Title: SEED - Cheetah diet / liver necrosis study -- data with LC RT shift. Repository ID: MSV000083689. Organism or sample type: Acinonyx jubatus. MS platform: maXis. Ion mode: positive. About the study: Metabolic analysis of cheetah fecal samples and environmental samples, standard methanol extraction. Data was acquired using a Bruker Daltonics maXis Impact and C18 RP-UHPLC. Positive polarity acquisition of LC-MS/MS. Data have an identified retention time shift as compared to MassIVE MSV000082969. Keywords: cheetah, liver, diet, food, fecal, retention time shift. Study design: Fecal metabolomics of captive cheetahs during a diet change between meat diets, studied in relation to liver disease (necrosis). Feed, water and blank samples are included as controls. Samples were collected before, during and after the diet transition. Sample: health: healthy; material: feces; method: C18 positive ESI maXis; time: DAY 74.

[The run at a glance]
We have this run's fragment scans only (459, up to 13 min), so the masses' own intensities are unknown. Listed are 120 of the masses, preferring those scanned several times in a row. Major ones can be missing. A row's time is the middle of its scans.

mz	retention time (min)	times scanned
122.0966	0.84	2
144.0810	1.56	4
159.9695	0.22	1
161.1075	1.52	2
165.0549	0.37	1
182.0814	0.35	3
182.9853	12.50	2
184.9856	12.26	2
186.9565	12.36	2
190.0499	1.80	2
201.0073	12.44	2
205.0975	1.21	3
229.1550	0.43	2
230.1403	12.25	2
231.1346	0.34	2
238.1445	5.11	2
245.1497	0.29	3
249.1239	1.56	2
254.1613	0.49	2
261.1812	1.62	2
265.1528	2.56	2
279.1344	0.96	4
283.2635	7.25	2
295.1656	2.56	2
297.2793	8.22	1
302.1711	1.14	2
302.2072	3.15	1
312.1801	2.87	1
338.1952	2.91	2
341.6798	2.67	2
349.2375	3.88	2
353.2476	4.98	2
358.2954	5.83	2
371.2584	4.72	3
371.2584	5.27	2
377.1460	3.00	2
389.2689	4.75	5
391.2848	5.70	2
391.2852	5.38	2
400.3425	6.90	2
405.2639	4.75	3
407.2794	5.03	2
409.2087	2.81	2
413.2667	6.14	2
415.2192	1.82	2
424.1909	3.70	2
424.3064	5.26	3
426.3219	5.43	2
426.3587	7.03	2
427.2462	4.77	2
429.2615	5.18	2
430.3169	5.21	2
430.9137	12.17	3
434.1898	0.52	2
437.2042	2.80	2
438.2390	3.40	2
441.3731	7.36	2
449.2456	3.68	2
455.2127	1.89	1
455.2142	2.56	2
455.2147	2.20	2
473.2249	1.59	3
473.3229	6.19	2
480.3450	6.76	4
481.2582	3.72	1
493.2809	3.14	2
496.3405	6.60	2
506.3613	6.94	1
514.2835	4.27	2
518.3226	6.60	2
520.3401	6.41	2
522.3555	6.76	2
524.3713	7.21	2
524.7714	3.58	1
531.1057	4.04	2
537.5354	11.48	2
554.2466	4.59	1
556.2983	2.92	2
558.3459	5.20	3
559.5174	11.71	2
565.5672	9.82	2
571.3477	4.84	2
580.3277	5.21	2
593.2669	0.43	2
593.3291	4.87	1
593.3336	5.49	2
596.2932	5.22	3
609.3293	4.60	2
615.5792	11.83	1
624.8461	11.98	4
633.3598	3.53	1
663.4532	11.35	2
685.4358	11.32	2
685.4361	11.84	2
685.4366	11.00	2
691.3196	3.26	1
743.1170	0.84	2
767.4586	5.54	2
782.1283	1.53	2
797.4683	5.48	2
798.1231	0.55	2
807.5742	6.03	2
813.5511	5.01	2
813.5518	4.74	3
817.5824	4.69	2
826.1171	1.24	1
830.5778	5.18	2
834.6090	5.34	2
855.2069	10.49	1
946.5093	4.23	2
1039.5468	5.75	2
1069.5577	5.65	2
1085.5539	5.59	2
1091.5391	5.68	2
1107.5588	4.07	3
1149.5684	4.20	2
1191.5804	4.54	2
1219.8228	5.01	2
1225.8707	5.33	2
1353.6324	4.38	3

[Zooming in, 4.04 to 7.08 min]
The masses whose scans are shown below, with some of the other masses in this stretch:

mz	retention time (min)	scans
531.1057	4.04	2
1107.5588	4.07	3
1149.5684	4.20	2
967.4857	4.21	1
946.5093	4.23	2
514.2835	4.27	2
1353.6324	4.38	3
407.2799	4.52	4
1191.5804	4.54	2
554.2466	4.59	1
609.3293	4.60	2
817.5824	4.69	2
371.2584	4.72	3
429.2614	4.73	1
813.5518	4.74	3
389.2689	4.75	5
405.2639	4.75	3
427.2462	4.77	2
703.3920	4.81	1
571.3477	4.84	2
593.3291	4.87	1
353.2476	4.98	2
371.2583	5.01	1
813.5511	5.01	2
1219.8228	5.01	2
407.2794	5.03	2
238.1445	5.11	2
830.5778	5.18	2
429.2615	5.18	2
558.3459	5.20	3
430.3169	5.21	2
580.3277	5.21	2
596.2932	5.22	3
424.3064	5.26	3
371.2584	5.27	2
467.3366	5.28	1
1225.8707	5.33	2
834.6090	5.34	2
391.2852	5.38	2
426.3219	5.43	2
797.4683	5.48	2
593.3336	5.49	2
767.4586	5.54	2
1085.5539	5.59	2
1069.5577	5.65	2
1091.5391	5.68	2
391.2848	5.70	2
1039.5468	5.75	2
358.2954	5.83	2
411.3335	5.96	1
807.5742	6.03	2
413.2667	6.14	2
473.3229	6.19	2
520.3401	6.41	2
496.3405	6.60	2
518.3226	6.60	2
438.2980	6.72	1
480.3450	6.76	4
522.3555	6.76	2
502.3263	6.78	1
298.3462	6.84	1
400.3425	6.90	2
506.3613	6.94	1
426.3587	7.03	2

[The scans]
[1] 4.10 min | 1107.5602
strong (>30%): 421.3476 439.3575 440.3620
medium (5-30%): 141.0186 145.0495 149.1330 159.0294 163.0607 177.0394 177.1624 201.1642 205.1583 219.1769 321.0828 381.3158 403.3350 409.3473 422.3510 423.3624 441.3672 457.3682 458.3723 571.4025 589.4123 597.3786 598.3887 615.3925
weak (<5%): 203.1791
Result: Level 3: C53H86O24 | [M+H]+ | CC1(C)CC2C3=CCC4C5(C)CCC(OC6OC(C(=O)O)C(O)C(O)C6OC6OC(CO)C(O)C(O)C6O)C(C)(CO)C5CCC4(C)C3(C)CCC2(C)C(OC2OCC(O)C(OC3OC(CO)C(O)C(O)C3O)C2O)C1O or isomer. (Prenol lipids).
Fragment ions: m/z 615.3925 C36H55O8+ | m/z 457.3682 C30H49O3+ | m/z 439.3575 C30H47O2+ | m/z 423.3624 C30H47O+ | m/z 421.3476 C30H45O+ | m/z 403.3350 C30H43+ | m/z 381.3158 C27H41O+ | m/z 321.0828 C12H17O10+ | m/z 203.1791 C15H23+ | m/z 201.1642 C15H21+ | m/z 163.0607 C6H11O5+ | m/z 159.0294 C6H7O5+ | m/z 149.1330 C11H17+ | m/z 145.0495 C6H9O4+ | m/z 141.0186 C6H5O4+

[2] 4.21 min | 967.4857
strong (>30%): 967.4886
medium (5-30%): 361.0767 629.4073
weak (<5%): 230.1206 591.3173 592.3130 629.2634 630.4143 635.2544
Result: Ion formula probably C47H76NaO19+.
Candidates for C47H76O19 [M+Na]+, with the chance of each: Kudzusaponin SA2, CC1(C)CC2C3=CCC4C5(C)CCC(OC6OC(C(=O)O)C(O)C(O)C6OC6OC(CO)C(O)C(O)C6O)C(C)(CO)C5CCC4(C)C3(C)CCC2(C)C(OC2OCC(O)C(O)C2O)C1O 0.22 | CC1(C)CC2C3=CCC4C5(C)CCC(OC6OC(C(=O)O)C(O)C(O)C6OC6OC(CO)C(O)C(O)C6O)C(C)(CO)C5CCC4(C)C3(C)CCC2(C)C(O)C1OC1OCC(O)C(O)C1O 0.04 | other 0.74
Fragment ions: m/z 967.4886 C47H76NaO19+ precursor | m/z 630.4143 C37H58O8+• | m/z 629.4073 C37H57O8+ | m/z 629.2634 C24H46NaO17+ | m/z 591.3173 C32H47O10+ | m/z 361.0767 C14H17O11+

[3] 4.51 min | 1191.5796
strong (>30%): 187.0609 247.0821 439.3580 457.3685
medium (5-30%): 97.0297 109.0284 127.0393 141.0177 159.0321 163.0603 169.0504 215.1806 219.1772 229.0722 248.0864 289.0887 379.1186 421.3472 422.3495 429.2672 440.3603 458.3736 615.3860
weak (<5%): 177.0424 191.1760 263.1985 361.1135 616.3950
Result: Likely formula C57H90O26 ([M+H]+, ion C57H91O26+).
Fragment ions: m/z 457.3685 C30H49O3+ | m/z 439.3580 C30H47O2+ | m/z 421.3472 C30H45O+ | m/z 379.1186 C22H19O6+ | m/z 361.1135 C15H21O10+ | m/z 247.0821 C10H15O7+ | m/z 215.1806 C16H23+ | m/z 187.0609 C8H11O5+ | m/z 169.0504 C8H9O4+ | m/z 163.0603 C6H11O5+ | m/z 141.0177 C6H5O4+ | m/z 127.0393 C6H7O3+ | m/z 109.0284 C6H5O2+

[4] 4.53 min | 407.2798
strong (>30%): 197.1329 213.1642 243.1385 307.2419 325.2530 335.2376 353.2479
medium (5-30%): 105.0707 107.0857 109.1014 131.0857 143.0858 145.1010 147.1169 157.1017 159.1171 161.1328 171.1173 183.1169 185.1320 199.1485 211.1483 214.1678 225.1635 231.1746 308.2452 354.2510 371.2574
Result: Putatively 3-alpha-7-beta-12-keto (C24H38O5, [M+H]+): C1C(O)CCC2(C)C1CC(O)C1C2CC(=O)C2(C)C(C(C)CCC(=O)O)CCC12. Class: Lipids and lipid-like molecules > Steroids and steroid derivatives.
Fragment ions: m/z 371.2574 C24H35O3+ | m/z 353.2479 C24H33O2+ | m/z 335.2376 C24H31O+ | m/z 325.2530 C23H33O+ | m/z 307.2419 C23H31+ | m/z 231.1746 C16H23O+ | m/z 213.1642 C16H21+ | m/z 211.1483 C16H19+ | m/z 199.1485 C15H19+ | m/z 197.1329 C15H17+ | m/z 185.1320 C14H17+ | m/z 183.1169 C14H15+ | m/z 171.1173 C13H15+ | m/z 161.1328 C12H17+ | m/z 159.1171 C12H15+ | m/z 157.1017 C12H13+ | m/z 147.1169 C11H15+ | m/z 145.1010 C11H13+ | m/z 143.0858 C11H11+ | m/z 131.0857 C10H11+ | m/z 109.1014 C8H13+ | m/z 107.0857 C8H11+ | m/z 105.0707 C8H9+

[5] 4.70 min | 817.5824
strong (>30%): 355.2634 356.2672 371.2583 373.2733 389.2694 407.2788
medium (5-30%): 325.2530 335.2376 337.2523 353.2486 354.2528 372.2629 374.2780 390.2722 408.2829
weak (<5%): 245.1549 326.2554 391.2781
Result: The ion is C48H81O10+. Likely class: Steroids and steroid derivatives.
Fragment ions: m/z 407.2788 C24H39O5+ | m/z 389.2694 C24H37O4+ | m/z 373.2733 C24H37O3+ | m/z 371.2583 C24H35O3+ | m/z 355.2634 C24H35O2+ | m/z 353.2486 C24H33O2+ | m/z 337.2523 C24H33O+ | m/z 335.2376 C24H31O+ | m/z 325.2530 C23H33O+ | m/z 245.1549 C16H21O2+

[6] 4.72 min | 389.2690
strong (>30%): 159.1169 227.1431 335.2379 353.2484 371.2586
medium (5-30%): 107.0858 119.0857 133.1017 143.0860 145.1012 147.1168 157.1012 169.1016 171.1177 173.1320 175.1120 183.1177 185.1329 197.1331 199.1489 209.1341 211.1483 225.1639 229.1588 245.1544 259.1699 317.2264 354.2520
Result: The ion is C24H37O4+. Likely class: Steroids and steroid derivatives.
Fragment ions: m/z 371.2586 C24H35O3+ | m/z 353.2484 C24H33O2+ | m/z 335.2379 C24H31O+ | m/z 317.2264 C24H29+ | m/z 259.1699 C17H23O2+ | m/z 245.1544 C16H21O2+ | m/z 229.1588 C16H21O+ | m/z 227.1431 C16H19O+ | m/z 225.1639 C17H21+ | m/z 211.1483 C16H19+ | m/z 199.1489 C15H19+ | m/z 197.1331 C15H17+ | m/z 185.1329 C14H17+ | m/z 183.1177 C14H15+ | m/z 175.1120 C12H15O+ | m/z 173.1320 C13H17+ | m/z 171.1177 C13H15+ | m/z 169.1016 C13H13+ | m/z 159.1169 C12H15+ | m/z 157.1012 C12H13+ | m/z 147.1168 C11H15+ | m/z 145.1012 C11H13+ | m/z 143.0860 C11H11+ | m/z 133.1017 C10H13+ | m/z 119.0857 C9H11+ | m/z 107.0858 C8H11+

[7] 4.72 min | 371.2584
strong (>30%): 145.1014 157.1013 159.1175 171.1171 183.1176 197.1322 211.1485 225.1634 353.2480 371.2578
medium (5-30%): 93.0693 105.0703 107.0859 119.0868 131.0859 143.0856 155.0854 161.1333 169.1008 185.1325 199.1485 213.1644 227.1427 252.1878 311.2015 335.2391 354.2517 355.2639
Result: The ion is C24H35O3+. Likely class: Steroids and steroid derivatives.
Fragment ions: m/z 371.2578 C24H35O3+ precursor | m/z 353.2480 C24H33O2+ | m/z 311.2015 C21H27O2+ | m/z 252.1878 C19H24+• | m/z 227.1427 C16H19O+ | m/z 225.1634 C17H21+ | m/z 213.1644 C16H21+ | m/z 211.1485 C16H19+ | m/z 199.1485 C15H19+ | m/z 197.1322 C15H17+ | m/z 185.1325 C14H17+ | m/z 183.1176 C14H15+ | m/z 171.1171 C13H15+ | m/z 169.1008 C13H13+ | m/z 161.1333 C12H17+ | m/z 159.1175 C12H15+ | m/z 157.1013 C12H13+ | m/z 155.0854 C12H11+ | m/z 145.1014 C11H13+ | m/z 143.0856 C11H11+ | m/z 131.0859 C10H11+ | m/z 107.0859 C8H11+ | m/z 105.0703 C8H9+ | m/z 93.0693 C7H9+

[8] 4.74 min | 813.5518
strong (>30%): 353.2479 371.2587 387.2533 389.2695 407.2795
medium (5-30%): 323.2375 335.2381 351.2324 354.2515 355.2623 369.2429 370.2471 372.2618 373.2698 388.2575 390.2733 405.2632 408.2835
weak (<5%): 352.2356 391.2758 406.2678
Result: The ion is C48H77O10+. Likely class: Steroids and steroid derivatives.
Fragment ions: m/z 407.2795 C24H39O5+ | m/z 405.2632 C24H37O5+ | m/z 389.2695 C24H37O4+ | m/z 387.2533 C24H35O4+ | m/z 371.2587 C24H35O3+ | m/z 369.2429 C24H33O3+ | m/z 355.2623 C24H35O2+ | m/z 353.2479 C24H33O2+ | m/z 351.2324 C24H31O2+ | m/z 335.2381 C24H31O+ | m/z 323.2375 C23H31O+

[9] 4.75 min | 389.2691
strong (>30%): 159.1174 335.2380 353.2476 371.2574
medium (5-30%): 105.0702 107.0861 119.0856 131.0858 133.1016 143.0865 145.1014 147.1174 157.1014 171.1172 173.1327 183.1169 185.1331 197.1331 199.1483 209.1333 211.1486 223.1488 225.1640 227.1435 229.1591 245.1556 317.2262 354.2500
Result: The ion is C24H37O4+. Likely class: Steroids and steroid derivatives.
Fragment ions: m/z 371.2574 C24H35O3+ | m/z 353.2476 C24H33O2+ | m/z 335.2380 C24H31O+ | m/z 317.2262 C24H29+ | m/z 229.1591 C16H21O+ | m/z 227.1435 C16H19O+ | m/z 225.1640 C17H21+ | m/z 211.1486 C16H19+ | m/z 209.1333 C16H17+ | m/z 199.1483 C15H19+ | m/z 197.1331 C15H17+ | m/z 185.1331 C14H17+ | m/z 183.1169 C14H15+ | m/z 173.1327 C13H17+ | m/z 171.1172 C13H15+ | m/z 159.1174 C12H15+ | m/z 157.1014 C12H13+ | m/z 147.1174 C11H15+ | m/z 145.1014 C11H13+ | m/z 143.0865 C11H11+ | m/z 133.1016 C10H13+ | m/z 131.0858 C10H11+ | m/z 119.0856 C9H11+ | m/z 107.0861 C8H11+ | m/z 105.0702 C8H9+

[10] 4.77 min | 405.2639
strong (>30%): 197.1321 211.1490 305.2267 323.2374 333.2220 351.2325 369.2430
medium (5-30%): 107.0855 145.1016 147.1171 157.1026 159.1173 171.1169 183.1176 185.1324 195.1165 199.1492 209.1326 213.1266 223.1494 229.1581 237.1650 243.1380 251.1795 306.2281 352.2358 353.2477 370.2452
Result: Level 2: 3a-7,12-diketo-cholanic-acid | C24H36O5 | [M+H]+ | CC(CCC(=O)O)C1CCC2C3C(=O)CC4CC(O)CCC4(C)C3CC(=O)C12C.
Fragment ions: m/z 369.2430 C24H33O3+ | m/z 351.2325 C24H31O2+ | m/z 333.2220 C24H29O+ | m/z 323.2374 C23H31O+ | m/z 305.2267 C23H29+ | m/z 243.1380 C16H19O2+ | m/z 229.1581 C16H21O+ | m/z 211.1490 C16H19+ | m/z 209.1326 C16H17+ | m/z 199.1492 C15H19+ | m/z 197.1321 C15H17+ | m/z 195.1165 C15H15+ | m/z 185.1324 C14H17+ | m/z 183.1176 C14H15+ | m/z 171.1169 C13H15+ | m/z 159.1173 C12H15+ | m/z 147.1171 C11H15+ | m/z 145.1016 C11H13+ | m/z 107.0855 C8H11+

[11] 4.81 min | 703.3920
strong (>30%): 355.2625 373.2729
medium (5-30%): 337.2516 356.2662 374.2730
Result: Ion formula probably C35H59O14+.
Fragment ions: m/z 373.2729 C24H37O3+ | m/z 355.2625 C24H35O2+

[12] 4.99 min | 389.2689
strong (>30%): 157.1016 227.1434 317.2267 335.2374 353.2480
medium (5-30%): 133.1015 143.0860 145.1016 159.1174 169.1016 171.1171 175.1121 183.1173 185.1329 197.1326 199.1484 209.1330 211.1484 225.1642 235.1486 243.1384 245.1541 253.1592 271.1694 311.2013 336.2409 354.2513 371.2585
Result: The ion is C24H37O4+. Likely class: Steroids and steroid derivatives.
Fragment ions: m/z 371.2585 C24H35O3+ | m/z 353.2480 C24H33O2+ | m/z 335.2374 C24H31O+ | m/z 317.2267 C24H29+ | m/z 311.2013 C21H27O2+ | m/z 271.1694 C18H23O2+ | m/z 245.1541 C16H21O2+ | m/z 243.1384 C16H19O2+ | m/z 227.1434 C16H19O+ | m/z 225.1642 C17H21+ | m/z 211.1484 C16H19+ | m/z 209.1330 C16H17+ | m/z 199.1484 C15H19+ | m/z 197.1326 C15H17+ | m/z 185.1329 C14H17+ | m/z 183.1173 C14H15+ | m/z 175.1121 C12H15O+ | m/z 171.1171 C13H15+ | m/z 169.1016 C13H13+ | m/z 159.1174 C12H15+ | m/z 157.1016 C12H13+ | m/z 145.1016 C11H13+ | m/z 143.0860 C11H11+ | m/z 133.1015 C10H13+

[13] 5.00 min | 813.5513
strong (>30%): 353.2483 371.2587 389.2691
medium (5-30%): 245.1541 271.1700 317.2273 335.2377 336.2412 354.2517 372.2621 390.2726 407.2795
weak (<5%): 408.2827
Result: The ion is C48H77O10+. Likely class: Steroids and steroid derivatives.
Fragment ions: m/z 407.2795 C24H39O5+ | m/z 389.2691 C24H37O4+ | m/z 371.2587 C24H35O3+ | m/z 353.2483 C24H33O2+ | m/z 335.2377 C24H31O+ | m/z 317.2273 C24H29+ | m/z 271.1700 C18H23O2+ | m/z 245.1541 C16H21O2+

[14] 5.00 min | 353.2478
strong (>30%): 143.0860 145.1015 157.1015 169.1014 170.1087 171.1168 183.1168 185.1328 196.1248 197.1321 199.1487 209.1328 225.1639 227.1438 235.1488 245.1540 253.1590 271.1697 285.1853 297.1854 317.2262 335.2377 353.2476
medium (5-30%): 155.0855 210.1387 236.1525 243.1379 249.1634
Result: The ion is C24H33O2+. Likely class: Steroids and steroid derivatives. May be an in-source fragment.
Fragment ions: m/z 353.2476 C24H33O2+ precursor | m/z 335.2377 C24H31O+ | m/z 317.2262 C24H29+ | m/z 297.1854 C20H25O2+ | m/z 285.1853 C19H25O2+ | m/z 271.1697 C18H23O2+ | m/z 253.1590 C18H21O+ | m/z 249.1634 C19H21+ | m/z 245.1540 C16H21O2+ | m/z 243.1379 C16H19O2+ | m/z 235.1488 C18H19+ | m/z 227.1438 C16H19O+ | m/z 225.1639 C17H21+ | m/z 209.1328 C16H17+ | m/z 199.1487 C15H19+ | m/z 197.1321 C15H17+ | m/z 196.1248 C15H16+• | m/z 185.1328 C14H17+ | m/z 183.1168 C14H15+ | m/z 171.1168 C13H15+ | m/z 170.1087 C13H14+• | m/z 169.1014 C13H13+ | m/z 157.1015 C12H13+ | m/z 155.0855 C12H11+ | m/z 145.1015 C11H13+ | m/z 143.0860 C11H11+

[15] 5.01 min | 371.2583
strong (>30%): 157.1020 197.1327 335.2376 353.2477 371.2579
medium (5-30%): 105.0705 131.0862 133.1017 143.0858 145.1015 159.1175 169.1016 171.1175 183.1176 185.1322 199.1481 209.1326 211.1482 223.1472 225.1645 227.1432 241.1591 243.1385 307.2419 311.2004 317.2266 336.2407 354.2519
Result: The ion is C24H35O3+. Likely class: Steroids and steroid derivatives. May be an in-source fragment.
Fragment ions: m/z 371.2579 C24H35O3+ precursor | m/z 353.2477 C24H33O2+ | m/z 335.2376 C24H31O+ | m/z 317.2266 C24H29+ | m/z 311.2004 C21H27O2+ | m/z 307.2419 C23H31+ | m/z 243.1385 C16H19O2+ | m/z 241.1591 C17H21O+ | m/z 227.1432 C16H19O+ | m/z 225.1645 C17H21+ | m/z 211.1482 C16H19+ | m/z 209.1326 C16H17+ | m/z 199.1481 C15H19+ | m/z 197.1327 C15H17+ | m/z 185.1322 C14H17+ | m/z 183.1176 C14H15+ | m/z 171.1175 C13H15+ | m/z 169.1016 C13H13+ | m/z 159.1175 C12H15+ | m/z 157.1020 C12H13+ | m/z 145.1015 C11H13+ | m/z 143.0858 C11H11+ | m/z 133.1017 C10H13+ | m/z 131.0862 C10H11+ | m/z 105.0705 C8H9+

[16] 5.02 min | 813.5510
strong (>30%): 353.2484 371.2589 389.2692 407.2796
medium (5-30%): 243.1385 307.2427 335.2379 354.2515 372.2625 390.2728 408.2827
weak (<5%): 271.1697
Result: The ion is C48H77O10+. Likely class: Steroids and steroid derivatives.
Fragment ions: m/z 407.2796 C24H39O5+ | m/z 389.2692 C24H37O4+ | m/z 371.2589 C24H35O3+ | m/z 353.2484 C24H33O2+ | m/z 335.2379 C24H31O+ | m/z 307.2427 C23H31+ | m/z 271.1697 C18H23O2+ | m/z 243.1385 C16H19O2+

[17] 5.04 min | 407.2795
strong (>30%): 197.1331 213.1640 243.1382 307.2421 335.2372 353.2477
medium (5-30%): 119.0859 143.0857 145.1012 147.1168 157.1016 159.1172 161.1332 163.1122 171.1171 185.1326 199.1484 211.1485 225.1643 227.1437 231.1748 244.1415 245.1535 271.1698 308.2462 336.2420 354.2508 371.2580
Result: [M+H]+, C24H38O5, CC(CCC(=O)O)C1CCC2C3C(O)CC4CC(O)CCC4(C)C3CC(=O)C12C, 3-alpha-7-beta-12-keto [level 2].
Fragment ions: m/z 371.2580 C24H35O3+ | m/z 353.2477 C24H33O2+ | m/z 335.2372 C24H31O+ | m/z 307.2421 C23H31+ | m/z 245.1535 C16H21O2+ | m/z 231.1748 C16H23O+ | m/z 213.1640 C16H21+ | m/z 211.1485 C16H19+ | m/z 199.1484 C15H19+ | m/z 197.1331 C15H17+ | m/z 185.1326 C14H17+ | m/z 171.1171 C13H15+ | m/z 163.1122 C11H15O+ | m/z 161.1332 C12H17+ | m/z 159.1172 C12H15+ | m/z 157.1016 C12H13+ | m/z 147.1168 C11H15+ | m/z 145.1012 C11H13+ | m/z 143.0857 C11H11+ | m/z 119.0859 C9H11+

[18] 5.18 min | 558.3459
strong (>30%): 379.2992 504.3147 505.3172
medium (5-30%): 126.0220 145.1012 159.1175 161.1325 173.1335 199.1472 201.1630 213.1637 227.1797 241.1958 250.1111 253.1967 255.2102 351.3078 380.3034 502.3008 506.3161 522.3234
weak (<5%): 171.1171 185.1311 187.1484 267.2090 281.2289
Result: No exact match. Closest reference: a known compound, CC(CCC(O)C(C)C(=O)NCCS(=O)(=O)O)C1CCC2C3C(O)CC4CC(O)CCC4(C)C3CC(O)C12C ([M+H]+ 574.3408), shifted by -15.9949 (-O). So [M+H]+ of C29H51NO7S. The scaffold is a hypothesis.
Fragment ions: m/z 506.3161 C25H48NO7S+ | m/z 504.3147 C29H46NO4S+ | m/z 379.2992 C27H39O+ | m/z 351.3078 C23H43S+ | m/z 255.2102 C19H27+ | m/z 250.1111 C10H20NO4S+ | m/z 241.1958 C18H25+ | m/z 227.1797 C17H23+ | m/z 213.1637 C16H21+ | m/z 187.1484 C14H19+ | m/z 173.1335 C13H17+ | m/z 171.1171 C13H15+ | m/z 161.1325 C12H17+ | m/z 159.1175 C12H15+ | m/z 145.1012 C11H13+ | m/z 126.0220 C2H8NO3S+

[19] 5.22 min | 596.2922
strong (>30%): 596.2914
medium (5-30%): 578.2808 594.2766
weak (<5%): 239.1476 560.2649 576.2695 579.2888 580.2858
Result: C31H40ClFN7O2+ fits the precursor's mass; [M+H]+ of C31H39ClFN7O2. Structure not assigned.
Fragment ions: m/z 596.2914 C31H40ClFN7O2+ precursor | m/z 579.2888 C31H39ClFN7O+• | m/z 578.2808 C31H38ClFN7O+

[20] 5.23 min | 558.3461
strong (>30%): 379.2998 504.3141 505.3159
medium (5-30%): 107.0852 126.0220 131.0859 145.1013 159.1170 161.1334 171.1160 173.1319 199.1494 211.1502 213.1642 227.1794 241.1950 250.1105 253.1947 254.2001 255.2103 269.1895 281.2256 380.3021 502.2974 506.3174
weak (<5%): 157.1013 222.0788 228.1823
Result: Likely formula C29H51NO7S ([M+H]+, ion C29H52NO7S+). Likely class: Steroids and steroid derivatives.
Candidates for C29H51NO7S [M+H]+, with the chance of each: CC(CCCC(C)C1CCC2C3C(O)CC4CC(O)CCC4(C)C3CC(O)C12C)C(=O)NCCS(=O)(=O)O 0.44 | other 0.56
Fragment ions: m/z 504.3141 C29H46NO4S+ | m/z 379.2998 C27H39O+ | m/z 269.1895 C19H25O+ | m/z 255.2103 C19H27+ | m/z 253.1947 C19H25+ | m/z 250.1105 C10H20NO4S+ | m/z 241.1950 C18H25+ | m/z 227.1794 C17H23+ | m/z 213.1642 C16H21+ | m/z 173.1319 C13H17+ | m/z 161.1334 C12H17+ | m/z 159.1170 C12H15+ | m/z 157.1013 C12H13+ | m/z 145.1013 C11H13+ | m/z 131.0859 C10H11+ | m/z 126.0220 C2H8NO3S+ | m/z 107.0852 C8H11+

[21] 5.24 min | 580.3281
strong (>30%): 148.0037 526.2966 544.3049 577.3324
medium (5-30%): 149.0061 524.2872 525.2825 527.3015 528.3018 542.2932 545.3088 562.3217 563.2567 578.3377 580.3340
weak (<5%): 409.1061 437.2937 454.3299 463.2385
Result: Comes out with scan 18, and together they fit one molecule, C29H51NO7S, as [M+H]+ there and [M+Na]+ here. That would make the ion C29H51NNaO7S+.
Fragment ions: m/z 580.3340 C29H51NNaO7S+ precursor | m/z 454.3299 C27H45NNaO3+ | m/z 437.2937 C22H45O6S+

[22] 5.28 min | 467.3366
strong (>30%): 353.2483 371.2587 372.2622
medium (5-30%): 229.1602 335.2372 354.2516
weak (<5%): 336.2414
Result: Likely formula C27H46O6 ([M+H]+, ion C27H47O6+).
Fragment ions: m/z 371.2587 C24H35O3+ | m/z 353.2483 C24H33O2+ | m/z 335.2372 C24H31O+

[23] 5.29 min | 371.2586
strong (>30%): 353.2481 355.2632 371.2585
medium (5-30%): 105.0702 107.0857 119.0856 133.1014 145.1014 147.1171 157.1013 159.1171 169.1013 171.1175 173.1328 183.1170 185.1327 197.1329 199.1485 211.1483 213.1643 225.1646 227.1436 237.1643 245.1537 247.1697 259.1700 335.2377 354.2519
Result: The ion is C24H35O3+. Likely class: Steroids and steroid derivatives. May be an in-source fragment.
Fragment ions: m/z 371.2585 C24H35O3+ precursor | m/z 353.2481 C24H33O2+ | m/z 335.2377 C24H31O+ | m/z 259.1700 C17H23O2+ | m/z 247.1697 C16H23O2+ | m/z 245.1537 C16H21O2+ | m/z 237.1643 C18H21+ | m/z 227.1436 C16H19O+ | m/z 225.1646 C17H21+ | m/z 213.1643 C16H21+ | m/z 211.1483 C16H19+ | m/z 199.1485 C15H19+ | m/z 197.1329 C15H17+ | m/z 185.1327 C14H17+ | m/z 183.1170 C14H15+ | m/z 173.1328 C13H17+ | m/z 171.1175 C13H15+ | m/z 169.1013 C13H13+ | m/z 159.1171 C12H15+ | m/z 157.1013 C12H13+ | m/z 147.1171 C11H15+ | m/z 145.1014 C11H13+ | m/z 133.1014 C10H13+ | m/z 119.0856 C9H11+ | m/z 107.0857 C8H11+ | m/z 105.0702 C8H9+

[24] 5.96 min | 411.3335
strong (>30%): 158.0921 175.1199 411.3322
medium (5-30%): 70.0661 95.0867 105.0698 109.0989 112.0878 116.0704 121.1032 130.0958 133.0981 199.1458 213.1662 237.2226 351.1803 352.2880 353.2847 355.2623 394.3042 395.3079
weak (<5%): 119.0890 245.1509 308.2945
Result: Likely formula C22H42N4O3 ([M+H]+, ion C22H43N4O3+). This scan alone may not settle the call.
Fragment ions: m/z 411.3322 C22H43N4O3+ precursor | m/z 308.2945 C20H38NO+ | m/z 237.2226 C16H29O+ | m/z 175.1199 C6H15N4O2+ | m/z 158.0921 C6H12N3O2+ | m/z 133.0981 C5H13N2O2+ | m/z 116.0704 C5H10NO2+ | m/z 112.0878 C5H10N3+ | m/z 105.0698 C8H9+ | m/z 70.0661 C4H8N+

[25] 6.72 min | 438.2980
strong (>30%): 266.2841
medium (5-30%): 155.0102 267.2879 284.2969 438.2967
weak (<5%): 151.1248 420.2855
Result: Likely formula C21H44NO6P ([M+H]+, ion C21H45NO6P+).
Fragment ions: m/z 438.2967 C21H45NO6P+ precursor | m/z 266.2841 C18H36N+ | m/z 155.0102 C3H8O5P+

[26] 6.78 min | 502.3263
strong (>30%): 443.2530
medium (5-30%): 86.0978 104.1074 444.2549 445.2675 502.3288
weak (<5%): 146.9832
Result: Likely formula C24H50NO6P ([M+Na]+, ion C24H50NNaO6P+). Likely class: Glycerophospholipids.
Fragment ions: m/z 502.3288 C24H50NNaO6P+ precursor | m/z 443.2530 C21H41NaO6P+ | m/z 104.1074 C5H14NO+

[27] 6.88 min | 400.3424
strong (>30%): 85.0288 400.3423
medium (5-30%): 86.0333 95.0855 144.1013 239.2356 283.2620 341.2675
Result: The ion is C23H46NO4+. Likely class: Fatty Acyls.
Fragment ions: m/z 400.3423 C23H46NO4+ precursor | m/z 144.1013 C7H14NO2+ | m/z 95.0855 C7H11+ | m/z 85.0288 C4H5O2+

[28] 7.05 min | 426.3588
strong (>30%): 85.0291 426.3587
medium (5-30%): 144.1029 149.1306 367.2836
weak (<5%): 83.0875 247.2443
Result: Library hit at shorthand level: CAR 18:1 | C25H47NO4 | [M+H]+.
Fragment ions: m/z 426.3587 C25H48NO4+ precursor | m/z 367.2836 C22H39O4+ | m/z 144.1029 C7H14NO2+ | m/z 85.0291 C4H5O2+

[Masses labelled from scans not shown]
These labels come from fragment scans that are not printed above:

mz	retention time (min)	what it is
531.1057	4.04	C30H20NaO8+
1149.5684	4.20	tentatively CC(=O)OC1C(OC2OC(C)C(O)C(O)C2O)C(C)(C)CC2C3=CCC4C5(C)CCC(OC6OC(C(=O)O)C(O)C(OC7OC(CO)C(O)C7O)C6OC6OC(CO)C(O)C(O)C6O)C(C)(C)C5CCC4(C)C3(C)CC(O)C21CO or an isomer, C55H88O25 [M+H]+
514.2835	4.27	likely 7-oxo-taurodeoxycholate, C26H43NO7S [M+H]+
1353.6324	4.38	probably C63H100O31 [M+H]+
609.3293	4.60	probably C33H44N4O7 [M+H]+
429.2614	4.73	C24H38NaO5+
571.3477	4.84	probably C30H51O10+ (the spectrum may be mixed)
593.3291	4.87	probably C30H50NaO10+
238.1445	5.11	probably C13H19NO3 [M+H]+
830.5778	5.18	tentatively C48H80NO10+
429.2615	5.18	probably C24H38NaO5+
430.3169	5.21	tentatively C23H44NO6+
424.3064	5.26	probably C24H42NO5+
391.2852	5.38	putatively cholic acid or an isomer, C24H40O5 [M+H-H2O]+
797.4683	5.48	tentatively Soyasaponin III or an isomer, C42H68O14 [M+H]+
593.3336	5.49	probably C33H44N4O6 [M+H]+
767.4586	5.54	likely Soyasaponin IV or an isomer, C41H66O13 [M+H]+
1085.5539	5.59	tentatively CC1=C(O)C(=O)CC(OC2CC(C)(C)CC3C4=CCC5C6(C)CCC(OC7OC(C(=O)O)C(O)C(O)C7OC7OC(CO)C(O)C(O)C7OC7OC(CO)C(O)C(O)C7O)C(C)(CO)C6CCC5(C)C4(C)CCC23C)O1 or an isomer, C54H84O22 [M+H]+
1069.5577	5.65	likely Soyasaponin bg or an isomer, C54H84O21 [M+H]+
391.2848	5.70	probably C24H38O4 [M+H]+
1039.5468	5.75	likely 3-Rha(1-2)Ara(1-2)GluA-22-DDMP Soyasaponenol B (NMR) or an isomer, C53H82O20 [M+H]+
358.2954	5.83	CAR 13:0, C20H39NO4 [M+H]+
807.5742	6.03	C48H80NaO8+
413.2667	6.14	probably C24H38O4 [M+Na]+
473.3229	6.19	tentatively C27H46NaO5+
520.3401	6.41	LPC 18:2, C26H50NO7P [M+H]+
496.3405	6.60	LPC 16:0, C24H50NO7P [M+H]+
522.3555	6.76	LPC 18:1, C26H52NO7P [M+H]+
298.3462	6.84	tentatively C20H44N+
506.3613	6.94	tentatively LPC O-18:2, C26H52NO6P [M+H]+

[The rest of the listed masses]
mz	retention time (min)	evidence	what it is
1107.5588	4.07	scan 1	tentatively CC1(C)CC2C3=CCC4C5(C)CCC(OC6OC(C(=O)O)C(O)C(O)C6OC6OC(CO)C(O)C(O)C6O)C(C)(CO)C5CCC4(C)C3(C)CCC2(C)C(OC2OCC(O)C(OC3OC(CO)C(O)C(O)C3O)C2O)C1O or an isomer, C53H86O24 [M+H]+
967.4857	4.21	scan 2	tentatively C47H76NaO19+
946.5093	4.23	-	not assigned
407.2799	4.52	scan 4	putatively 3-alpha-7-beta-12-keto, C24H38O5 [M+H]+
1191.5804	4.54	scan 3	probably C57H90O26 [M+H]+
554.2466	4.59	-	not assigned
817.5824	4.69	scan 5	C48H81O10+
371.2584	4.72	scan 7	C24H35O3+
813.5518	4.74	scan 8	C48H77O10+
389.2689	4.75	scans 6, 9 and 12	C24H37O4+
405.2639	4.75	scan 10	putatively 3a-7,12-diketo-cholanic-acid, C24H36O5 [M+H]+
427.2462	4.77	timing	probably [M+Na]+ of the molecule that gives 405.2639 (putatively 3a-7,12-diketo-cholanic-acid)
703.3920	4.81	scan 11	tentatively C35H59O14+
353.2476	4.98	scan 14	C24H33O2+
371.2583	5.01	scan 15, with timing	probably [M+H-2H2O]+ of the molecule that gives 407.2794 (putatively 3-alpha-7-beta-12-keto)
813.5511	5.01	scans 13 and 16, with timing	probably [2M+H]+ of the molecule that gives 407.2794 (putatively 3-alpha-7-beta-12-keto)
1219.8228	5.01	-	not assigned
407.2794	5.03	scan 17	putatively 3-alpha-7-beta-12-keto, C24H38O5 [M+H]+
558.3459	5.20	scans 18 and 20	probably C29H51NO7S [M+H]+
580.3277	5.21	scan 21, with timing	probably [M+Na]+ of the molecule that gives 558.3459 (C29H51NO7S)
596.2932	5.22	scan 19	probably C31H39ClFN7O2 [M+H]+
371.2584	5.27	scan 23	C24H35O3+
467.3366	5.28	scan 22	probably C27H46O6 [M+H]+
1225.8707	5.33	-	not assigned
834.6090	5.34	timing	probably [2M+NH4]+ of the molecule that gives 391.2852 (putatively cholic acid or an isomer)
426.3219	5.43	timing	probably [M+NH4]+ of the molecule that gives 391.2852 (putatively cholic acid or an isomer)
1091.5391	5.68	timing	probably [M+Na]+ of the molecule that gives 1069.5577 (likely Soyasaponin bg or an isomer)
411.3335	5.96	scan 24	probably C22H42N4O3 [M+H]+
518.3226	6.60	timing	probably [M+Na]+ of the molecule that gives 496.3405 (LPC 16:0)
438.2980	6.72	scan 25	probably C21H44NO6P [M+H]+
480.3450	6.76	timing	probably [M+H]+ of the molecule that gives 502.3263 (C24H50NO6P)
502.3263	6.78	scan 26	probably C24H50NO6P [M+Na]+
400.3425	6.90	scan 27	C23H46NO4+
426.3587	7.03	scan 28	putatively CAR 18:1, C25H47NO4 [M+H]+

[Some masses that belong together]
- At 4.75 min, 2 masses probably come from one molecule, putatively 3a-7,12-diketo-cholanic-acid (C24H36O5): 405.2639 [M+H]+ and 427.2462 [M+Na]+.
- At 5.03 min, 3 masses probably come from one molecule, putatively 3-alpha-7-beta-12-keto (C24H38O5): 407.2794 [M+H]+, 371.2583 [M+H-2H2O]+ and 813.5511 [2M+H]+.
- At 5.20 min, 2 masses probably come from one molecule, C29H51NO7S: 558.3459 [M+H]+ and 580.3277 [M+Na]+.
- At 5.38 min, 3 masses probably come from one molecule, putatively cholic acid or an isomer (C24H40O5): 391.2852 [M+H-H2O]+, 426.3219 [M+NH4]+ and 834.6090 [2M+NH4]+.
- At 5.65 min, 2 masses probably come from one molecule, likely Soyasaponin bg or an isomer (C54H84O21): 1069.5577 [M+H]+ and 1091.5391 [M+Na]+.
- At 6.60 min, 2 masses probably come from one molecule, LPC 16:0 (C24H50NO7P): 496.3405 [M+H]+ and 518.3226 [M+Na]+.
- At 6.78 min, 2 masses probably come from one molecule, C24H50NO6P: 502.3263 [M+Na]+ and 480.3450 [M+H]+.